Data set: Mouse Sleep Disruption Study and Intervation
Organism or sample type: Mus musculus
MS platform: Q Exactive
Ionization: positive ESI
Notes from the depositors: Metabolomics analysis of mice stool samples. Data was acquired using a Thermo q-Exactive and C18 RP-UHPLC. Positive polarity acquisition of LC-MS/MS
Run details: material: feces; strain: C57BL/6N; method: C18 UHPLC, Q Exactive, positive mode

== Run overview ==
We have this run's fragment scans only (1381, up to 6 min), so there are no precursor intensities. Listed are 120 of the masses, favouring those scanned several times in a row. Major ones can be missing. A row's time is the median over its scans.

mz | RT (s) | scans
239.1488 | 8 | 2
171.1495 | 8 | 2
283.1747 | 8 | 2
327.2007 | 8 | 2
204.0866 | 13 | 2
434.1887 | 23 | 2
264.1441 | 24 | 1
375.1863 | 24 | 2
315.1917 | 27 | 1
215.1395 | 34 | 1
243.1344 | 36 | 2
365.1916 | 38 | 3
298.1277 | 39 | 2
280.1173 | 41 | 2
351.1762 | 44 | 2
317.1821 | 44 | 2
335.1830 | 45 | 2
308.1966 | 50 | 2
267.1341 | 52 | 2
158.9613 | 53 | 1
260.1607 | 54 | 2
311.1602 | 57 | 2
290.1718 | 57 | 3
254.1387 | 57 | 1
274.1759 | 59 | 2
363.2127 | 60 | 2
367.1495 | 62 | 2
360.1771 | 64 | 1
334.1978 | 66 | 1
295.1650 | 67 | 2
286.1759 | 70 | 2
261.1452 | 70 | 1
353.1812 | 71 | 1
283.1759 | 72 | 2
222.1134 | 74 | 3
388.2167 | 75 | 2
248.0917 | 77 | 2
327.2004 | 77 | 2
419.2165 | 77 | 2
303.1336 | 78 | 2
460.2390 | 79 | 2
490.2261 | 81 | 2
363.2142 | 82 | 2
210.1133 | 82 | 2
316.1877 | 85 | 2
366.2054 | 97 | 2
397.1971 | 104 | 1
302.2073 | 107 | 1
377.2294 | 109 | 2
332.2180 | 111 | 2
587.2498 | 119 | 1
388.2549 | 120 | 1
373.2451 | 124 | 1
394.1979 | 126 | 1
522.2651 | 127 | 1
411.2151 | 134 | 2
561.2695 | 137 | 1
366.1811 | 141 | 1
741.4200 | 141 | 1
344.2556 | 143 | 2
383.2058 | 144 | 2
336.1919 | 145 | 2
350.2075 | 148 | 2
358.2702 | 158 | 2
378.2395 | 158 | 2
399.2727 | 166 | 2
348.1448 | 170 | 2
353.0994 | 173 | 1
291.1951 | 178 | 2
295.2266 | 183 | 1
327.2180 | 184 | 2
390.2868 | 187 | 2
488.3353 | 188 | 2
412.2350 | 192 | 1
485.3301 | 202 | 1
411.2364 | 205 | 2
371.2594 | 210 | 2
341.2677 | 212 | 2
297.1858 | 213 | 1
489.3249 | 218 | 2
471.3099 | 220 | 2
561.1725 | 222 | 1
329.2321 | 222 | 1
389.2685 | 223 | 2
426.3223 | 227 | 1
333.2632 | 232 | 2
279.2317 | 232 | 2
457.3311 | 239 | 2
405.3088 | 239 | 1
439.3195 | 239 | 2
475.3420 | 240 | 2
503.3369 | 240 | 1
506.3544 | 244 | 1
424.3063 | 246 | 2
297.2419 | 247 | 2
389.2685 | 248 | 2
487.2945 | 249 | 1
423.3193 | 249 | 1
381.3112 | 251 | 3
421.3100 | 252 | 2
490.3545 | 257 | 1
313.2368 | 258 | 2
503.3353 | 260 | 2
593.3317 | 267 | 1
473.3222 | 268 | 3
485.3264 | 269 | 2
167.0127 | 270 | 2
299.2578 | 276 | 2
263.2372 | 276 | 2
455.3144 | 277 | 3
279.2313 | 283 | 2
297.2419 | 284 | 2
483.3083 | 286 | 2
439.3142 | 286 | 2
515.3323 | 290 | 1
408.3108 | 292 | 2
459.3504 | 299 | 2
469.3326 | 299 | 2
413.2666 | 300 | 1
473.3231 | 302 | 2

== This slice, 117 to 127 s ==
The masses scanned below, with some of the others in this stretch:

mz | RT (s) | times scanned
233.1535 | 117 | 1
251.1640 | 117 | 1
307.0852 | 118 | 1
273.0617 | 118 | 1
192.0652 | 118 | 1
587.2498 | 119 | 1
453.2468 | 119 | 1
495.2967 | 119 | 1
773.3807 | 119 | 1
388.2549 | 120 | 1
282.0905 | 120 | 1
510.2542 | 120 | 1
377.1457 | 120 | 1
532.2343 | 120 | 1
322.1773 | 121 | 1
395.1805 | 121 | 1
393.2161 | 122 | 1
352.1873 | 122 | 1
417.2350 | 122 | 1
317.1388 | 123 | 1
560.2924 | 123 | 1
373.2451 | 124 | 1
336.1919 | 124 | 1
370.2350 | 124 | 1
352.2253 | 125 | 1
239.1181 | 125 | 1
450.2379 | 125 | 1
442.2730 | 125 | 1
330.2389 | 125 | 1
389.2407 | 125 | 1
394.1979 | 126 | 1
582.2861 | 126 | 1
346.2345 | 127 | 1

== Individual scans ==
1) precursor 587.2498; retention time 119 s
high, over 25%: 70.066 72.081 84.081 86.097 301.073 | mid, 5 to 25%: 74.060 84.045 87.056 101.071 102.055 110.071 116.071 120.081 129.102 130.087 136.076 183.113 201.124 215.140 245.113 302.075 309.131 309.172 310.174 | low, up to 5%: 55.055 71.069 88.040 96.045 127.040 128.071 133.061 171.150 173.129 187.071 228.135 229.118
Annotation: Small ions: 136.076 C8H10NO+, 116.071 C5H10NO2+, 102.055 C4H8NO2+, 101.071 C4H9N2O+, 87.056 C3H7N2O+, 86.097 C5H12N+, 84.081 C5H10N+, 84.045 C4H6NO+, 74.060 C3H8NO+, 72.081 C4H10N+, 70.066 C4H8N+. Often a marker: 86.097 (leucine or isoleucine immonium), 84.081 (lysine or pipecolate immonium), 70.066 (proline immonium); isomers are possible.

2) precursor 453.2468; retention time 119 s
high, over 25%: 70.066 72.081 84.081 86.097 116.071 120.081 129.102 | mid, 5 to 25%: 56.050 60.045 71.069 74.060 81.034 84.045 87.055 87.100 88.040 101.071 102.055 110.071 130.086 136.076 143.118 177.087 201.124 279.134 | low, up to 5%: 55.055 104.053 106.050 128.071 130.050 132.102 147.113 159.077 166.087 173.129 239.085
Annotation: Small ions: 116.071 C5H10NO2+, 102.055 C4H8NO2+, 101.071 C4H9N2O+, 88.040 C3H6NO2+, 87.055 C3H7N2O+, 86.097 C5H12N+, 84.081 C5H10N+, 84.045 C4H6NO+, 74.060 C3H8NO+, 72.081 C4H10N+, 70.066 C4H8N+, 60.045 C2H6NO+, 56.050 C3H6N+. Often a marker: 86.097 (leucine or isoleucine immonium), 84.081 (lysine or pipecolate immonium), 84.045 (glutamate or glutamine fragment); isomers are possible.

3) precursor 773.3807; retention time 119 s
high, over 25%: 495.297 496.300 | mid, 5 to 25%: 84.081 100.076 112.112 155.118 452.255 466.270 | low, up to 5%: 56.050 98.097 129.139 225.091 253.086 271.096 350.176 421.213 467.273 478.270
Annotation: Small ions: 112.112 C7H14N+, 84.081 C5H10N+.

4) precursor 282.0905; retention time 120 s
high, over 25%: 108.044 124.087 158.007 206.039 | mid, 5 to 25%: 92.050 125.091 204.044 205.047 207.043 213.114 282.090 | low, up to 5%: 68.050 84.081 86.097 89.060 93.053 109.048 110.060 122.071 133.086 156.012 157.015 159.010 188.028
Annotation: Candidate ion formulas, none certain: C12H16N3O3S+, score 0.65. Top candidate: [M+H]+ of C12H15N3O3S. Assuming C12H16N3O3S+: assigned ions: 206.039 C9H8N3OS+, 204.044 C6H10N3O3S+, 124.087 C6H10N3+, 122.071 C6H8N3+, 108.044 C6H6NO+, 92.050 C6H6N+.

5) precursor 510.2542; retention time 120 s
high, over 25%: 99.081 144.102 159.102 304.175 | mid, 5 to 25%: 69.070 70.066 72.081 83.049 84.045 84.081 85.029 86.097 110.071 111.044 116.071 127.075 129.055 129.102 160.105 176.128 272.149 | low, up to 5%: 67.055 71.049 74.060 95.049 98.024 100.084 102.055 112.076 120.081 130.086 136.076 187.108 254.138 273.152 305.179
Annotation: Tentative composition C23H36N5O8+. This scan alone may not settle the call. Estimated probability 0.68.
Peak assignments:
67.055 C5H7+
69.070 C5H9+
70.066 C4H8N+
71.049 C4H7O+
72.081 C4H10N+
83.049 C5H7O+
84.045 C4H6NO+
84.081 C5H10N+
85.029 C4H5O2+
86.097 C5H12N+
99.081 C6H11O+
102.055 C4H8NO2+
110.071 C5H8N3+
111.044 C6H7O2+
116.071 C5H10NO2+
127.075 C7H11O2+
129.055 C6H9O3+
136.076 C8H10NO+
144.102 C7H14NO2+
159.102 C8H15O3+
176.128 C8H18NO3+
254.138 C13H20NO4+

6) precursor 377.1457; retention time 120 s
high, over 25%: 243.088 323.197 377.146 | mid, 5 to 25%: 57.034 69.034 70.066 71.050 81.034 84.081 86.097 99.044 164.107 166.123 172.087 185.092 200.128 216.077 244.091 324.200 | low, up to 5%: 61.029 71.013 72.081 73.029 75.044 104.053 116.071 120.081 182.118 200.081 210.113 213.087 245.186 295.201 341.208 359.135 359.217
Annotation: [M+H]+ of C17H20N4O6, probably Riboflavin, Cc1cc2nc3c(=O)[nH]c(=O)nc-3n(CC(O)C(O)C(O)CO)c2cc1C. Estimated probability 0.80.
Chance of each structure for C17H20N4O6 [M+H]+:
Riboflavin, Cc1cc2nc3c(=O)[nH]c(=O)nc-3n(CC(O)C(O)C(O)CO)c2cc1C (0.80)
Cc1cc2nc3[nH]c(=O)n(CC(O)C(O)C(O)CO)c(=O)c3nc2cc1C (0.04)
other (0.16)
Peak assignments:
57.034 C3H5O+
69.034 C4H5O+
70.066 C4H8N+
71.050 C4H7O+
81.034 C5H5O+
84.081 C5H10N+
86.097 C5H12N+
99.044 C5H7O2+
164.107 C10H14NO+
166.123 C10H16NO+
172.087 C10H10N3+
185.092 C8H13N2O3+
216.077 C11H10N3O2+
359.135 C17H19N4O5+ loss of H2O
377.146 precursor

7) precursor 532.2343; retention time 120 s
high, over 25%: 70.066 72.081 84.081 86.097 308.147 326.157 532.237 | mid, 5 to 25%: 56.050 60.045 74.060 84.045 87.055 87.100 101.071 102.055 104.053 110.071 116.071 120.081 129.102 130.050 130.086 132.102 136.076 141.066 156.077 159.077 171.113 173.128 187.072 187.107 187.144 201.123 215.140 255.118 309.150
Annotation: Candidate ion formulas, none certain: C19H38N3O14+, score 0.11. Small ions: 141.066 C6H9N2O2+, 130.050 C5H8NO3+, 116.071 C5H10NO2+, 102.055 C4H8NO2+, 101.071 C4H9N2O+, 87.055 C3H7N2O+, 86.097 C5H12N+, 84.081 C5H10N+, 84.045 C4H6NO+, 74.060 C3H8NO+, 72.081 C4H10N+, 70.066 C4H8N+, 60.045 C2H6NO+, 56.050 C3H6N+. Often a marker: 86.097 (leucine or isoleucine immonium), 84.081 (lysine or pipecolate immonium), 84.045 (glutamate or glutamine fragment); isomers are possible.

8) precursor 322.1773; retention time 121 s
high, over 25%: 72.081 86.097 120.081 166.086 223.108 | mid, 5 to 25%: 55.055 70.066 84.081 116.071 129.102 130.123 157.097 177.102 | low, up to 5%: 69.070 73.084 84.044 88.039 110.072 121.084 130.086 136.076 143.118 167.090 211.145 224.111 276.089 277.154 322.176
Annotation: C16H24N3O4+; most likely C16H23N3O4 as [M+H]+. No structure assigned. This scan alone may not settle the call. Estimated probability 0.76.
Peak assignments:
55.055 C4H7+
70.066 C4H8N+
72.081 C4H10N+
84.081 C5H10N+
86.097 C5H12N+
116.071 C5H10NO2+
130.123 C7H16NO+
157.097 C7H13N2O2+
166.086 C9H12NO2+
177.102 C10H13N2O+
223.108 C11H15N2O3+ loss of C5H9NO
322.176 precursor

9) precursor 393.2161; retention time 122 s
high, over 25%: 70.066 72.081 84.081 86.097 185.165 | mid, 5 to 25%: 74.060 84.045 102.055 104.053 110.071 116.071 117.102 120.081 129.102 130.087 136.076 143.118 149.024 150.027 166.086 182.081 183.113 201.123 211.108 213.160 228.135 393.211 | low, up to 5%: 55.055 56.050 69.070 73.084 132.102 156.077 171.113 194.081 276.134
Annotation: Likely Val-Gln-Phe, CC(C)C(N)C(=O)NC(CCC(N)=O)C(=O)NC(Cc1ccccc1)C(=O)O or a close isomer (C19H28N4O5, [M+H]+). Estimated probability 0.73.
Peak assignments:
55.055 C4H7+
70.066 C4H8N+
72.081 C4H10N+
74.060 C3H8NO+
84.045 C4H6NO+
84.081 C5H10N+
86.097 C5H12N+
102.055 C4H8NO2+
110.071 C5H8N3+
116.071 C5H10NO2+
117.102 C5H13N2O+
136.076 C8H10NO+
143.118 C7H15N2O+
149.024 C8H5O3+
166.086 C9H12NO2+
171.113 C8H15N2O2+
182.081 C9H12NO3+
183.113 C9H15N2O2+
185.165 C10H21N2O+
201.123 C9H17N2O3+
211.108 C10H15N2O3+
213.160 C11H21N2O2+
228.135 C10H18N3O3+
276.134 C14H18N3O3+
393.211 precursor

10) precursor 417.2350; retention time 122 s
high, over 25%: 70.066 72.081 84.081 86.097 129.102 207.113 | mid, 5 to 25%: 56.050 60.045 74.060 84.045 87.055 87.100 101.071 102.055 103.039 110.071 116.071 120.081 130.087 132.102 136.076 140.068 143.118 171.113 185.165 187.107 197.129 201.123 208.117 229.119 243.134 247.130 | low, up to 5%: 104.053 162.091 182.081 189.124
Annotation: Tentative composition C18H33N4O7+. Estimated probability 0.66.
Peak assignments:
56.050 C3H6N+
60.045 C2H6NO+
70.066 C4H8N+
72.081 C4H10N+
74.060 C3H8NO+
84.045 C4H6NO+
84.081 C5H10N+
86.097 C5H12N+
87.055 C3H7N2O+
101.071 C4H9N2O+
102.055 C4H8NO2+
103.039 C4H7O3+
110.071 C5H8N3+
116.071 C5H10NO2+
132.102 C6H14NO2+
136.076 C8H10NO+
140.068 C5H8N4O+•
143.118 C7H15N2O+
162.091 C10H12NO+
171.113 C8H15N2O2+
182.081 C9H12NO3+
185.165 C10H21N2O+
187.107 C8H15N2O3+
189.124 C8H17N2O3+
197.129 C10H17N2O2+
201.123 C9H17N2O3+
207.113 C11H15N2O2+
229.119 C10H17N2O4+
243.134 C11H19N2O4+
247.130 C10H19N2O5+

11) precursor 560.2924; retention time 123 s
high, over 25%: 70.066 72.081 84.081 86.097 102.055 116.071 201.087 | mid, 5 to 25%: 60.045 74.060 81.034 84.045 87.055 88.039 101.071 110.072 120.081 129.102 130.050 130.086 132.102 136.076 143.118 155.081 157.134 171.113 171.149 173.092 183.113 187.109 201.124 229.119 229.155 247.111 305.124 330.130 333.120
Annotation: C24H42N5O10+; most likely C24H41N5O10 as [M+H]+. No structure assigned. This scan alone may not settle the call. Estimated probability 0.89.
Peak assignments:
60.045 C2H6NO+
70.066 C4H8N+
72.081 C4H10N+
74.060 C3H8NO+
81.034 C5H5O+
84.045 C4H6NO+
84.081 C5H10N+
86.097 C5H12N+
87.055 C3H7N2O+
88.039 C3H6NO2+
101.071 C4H9N2O+
102.055 C4H8NO2+
110.072 C5H8N3+
116.071 C5H10NO2+
130.050 C5H8NO3+
132.102 C6H14NO2+
136.076 C8H10NO+
143.118 C7H15N2O+
155.081 C7H11N2O2+
157.134 C8H17N2O+
171.113 C8H15N2O2+
171.149 C9H19N2O+
173.092 C7H13N2O3+
183.113 C9H15N2O2+
187.109 C8H15N2O3+
201.087 C8H13N2O4+
201.124 C9H17N2O3+
229.119 C10H17N2O4+
229.155 C11H21N2O3+
330.130 C13H20N3O7+
333.120 C14H21O9+

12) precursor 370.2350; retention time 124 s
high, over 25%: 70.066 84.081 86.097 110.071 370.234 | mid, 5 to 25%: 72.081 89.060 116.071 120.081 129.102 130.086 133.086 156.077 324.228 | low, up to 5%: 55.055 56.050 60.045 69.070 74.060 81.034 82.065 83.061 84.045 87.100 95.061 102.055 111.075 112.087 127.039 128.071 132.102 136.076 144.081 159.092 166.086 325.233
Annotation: Tentative composition C18H32N3O5+. This scan alone may not settle the call. Estimated probability 0.79.
Peak assignments:
55.055 C4H7+
60.045 C2H6NO+
69.070 C5H9+
70.066 C4H8N+
72.081 C4H10N+
74.060 C3H8NO+
81.034 C5H5O+
82.065 C5H8N+
83.061 C4H7N2+
84.045 C4H6NO+
84.081 C5H10N+
86.097 C5H12N+
95.061 C5H7N2+
102.055 C4H8NO2+
110.071 C5H8N3+
112.087 C5H10N3+
116.071 C5H10NO2+
128.071 C6H10NO2+
132.102 C6H14NO2+
136.076 C8H10NO+
156.077 C6H10N3O2+
159.092 C10H11N2+
166.086 C9H12NO2+
324.228 C17H30N3O3+ loss of CH2O2
370.234 precursor

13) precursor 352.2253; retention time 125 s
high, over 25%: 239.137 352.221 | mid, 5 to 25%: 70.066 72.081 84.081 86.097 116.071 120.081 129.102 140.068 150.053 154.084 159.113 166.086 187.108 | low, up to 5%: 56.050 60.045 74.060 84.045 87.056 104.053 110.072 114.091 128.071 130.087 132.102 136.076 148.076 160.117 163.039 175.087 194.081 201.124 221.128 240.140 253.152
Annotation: Small ions: 116.071 C5H10NO2+, 87.056 C3H7N2O+, 86.097 C5H12N+, 84.081 C5H10N+, 84.045 C4H6NO+, 72.081 C4H10N+, 70.066 C4H8N+, 60.045 C2H6NO+. Often a marker: 86.097 (leucine or isoleucine immonium), 84.081 (lysine or pipecolate immonium), 70.066 (proline immonium); isomers are possible.

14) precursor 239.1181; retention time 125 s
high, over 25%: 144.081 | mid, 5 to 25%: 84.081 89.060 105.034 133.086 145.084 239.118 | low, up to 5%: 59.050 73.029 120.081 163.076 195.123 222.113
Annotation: Tentative composition C15H15N2O+. Estimated probability 0.62.
Chance of each structure for C15H14N2O [M+H]+:
O=c1ccccn1CCc1c[nH]c2ccccc12 (in silico) (0.11)
1-[2-(1H-indol-3-yl)ethyl]pyrrole-2-carbaldehyde, O=Cc1cccn1CCc1c[nH]c2ccccc12 (0.05)
other (0.84)
Peak assignments:
84.081 C5H10N+
105.034 C7H5O+
144.081 C10H10N+ loss of C5H5NO
239.118 precursor

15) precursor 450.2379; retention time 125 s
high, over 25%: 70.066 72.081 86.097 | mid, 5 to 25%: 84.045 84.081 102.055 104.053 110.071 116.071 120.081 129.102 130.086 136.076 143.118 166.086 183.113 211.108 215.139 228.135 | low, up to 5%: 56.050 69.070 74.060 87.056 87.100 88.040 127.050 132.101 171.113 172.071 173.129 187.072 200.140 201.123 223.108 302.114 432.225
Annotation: Candidate ion formulas, none certain: C26H32N3O4+, score 0.67. Top candidate: [M+H]+ of C26H31N3O4. Assuming C26H32N3O4+: peaks explained: 302.114 C15H16N3O4+, 228.135 C10H18N3O3+, 223.108 C11H15N2O3+, 215.139 C10H19N2O3+, 211.108 C10H15N2O3+, 183.113 C9H15N2O2+, 172.071 C6H10N3O3+, 166.086 C9H12NO2+, 143.118 C7H15N2O+, 136.076 C8H10NO+, 116.071 C5H10NO2+, 110.071 C5H8N3+, 102.055 C4H8NO2+, 87.056 C3H7N2O+, 86.097 C5H12N+, 84.081 C5H10N+, 84.045 C4H6NO+, 74.060 C3H8NO+, 72.081 C4H10N+, 70.066 C4H8N+.

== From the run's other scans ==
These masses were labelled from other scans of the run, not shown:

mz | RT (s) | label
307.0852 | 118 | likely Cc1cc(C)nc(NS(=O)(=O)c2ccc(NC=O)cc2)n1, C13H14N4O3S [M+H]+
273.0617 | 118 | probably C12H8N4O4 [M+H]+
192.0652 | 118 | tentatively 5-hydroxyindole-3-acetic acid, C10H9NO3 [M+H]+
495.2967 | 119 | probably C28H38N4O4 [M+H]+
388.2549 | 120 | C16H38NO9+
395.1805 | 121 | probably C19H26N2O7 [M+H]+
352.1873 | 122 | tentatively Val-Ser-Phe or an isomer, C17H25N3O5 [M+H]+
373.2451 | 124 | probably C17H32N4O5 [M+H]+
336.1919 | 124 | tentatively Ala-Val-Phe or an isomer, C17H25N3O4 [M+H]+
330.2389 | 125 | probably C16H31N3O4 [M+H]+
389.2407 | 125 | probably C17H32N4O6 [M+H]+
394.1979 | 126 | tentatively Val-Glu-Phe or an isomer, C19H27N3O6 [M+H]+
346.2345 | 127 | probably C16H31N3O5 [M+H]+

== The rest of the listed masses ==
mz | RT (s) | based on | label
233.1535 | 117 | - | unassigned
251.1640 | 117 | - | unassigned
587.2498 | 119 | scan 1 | unassigned
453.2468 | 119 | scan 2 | unassigned
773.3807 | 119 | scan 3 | unassigned
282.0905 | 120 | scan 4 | unassigned
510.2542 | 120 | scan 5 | tentatively C23H36N5O8+
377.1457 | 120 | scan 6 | likely Riboflavin, C17H20N4O6 [M+H]+
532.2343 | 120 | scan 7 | unassigned
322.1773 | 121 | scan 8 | probably C16H23N3O4 [M+H]+
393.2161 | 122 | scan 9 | likely Val-Gln-Phe or an isomer, C19H28N4O5 [M+H]+
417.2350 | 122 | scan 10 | tentatively C18H33N4O7+
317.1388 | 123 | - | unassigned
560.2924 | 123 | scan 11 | probably C24H41N5O10 [M+H]+
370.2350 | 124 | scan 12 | tentatively C18H32N3O5+
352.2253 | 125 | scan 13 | unassigned
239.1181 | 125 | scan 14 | tentatively C15H15N2O+
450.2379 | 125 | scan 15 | unassigned
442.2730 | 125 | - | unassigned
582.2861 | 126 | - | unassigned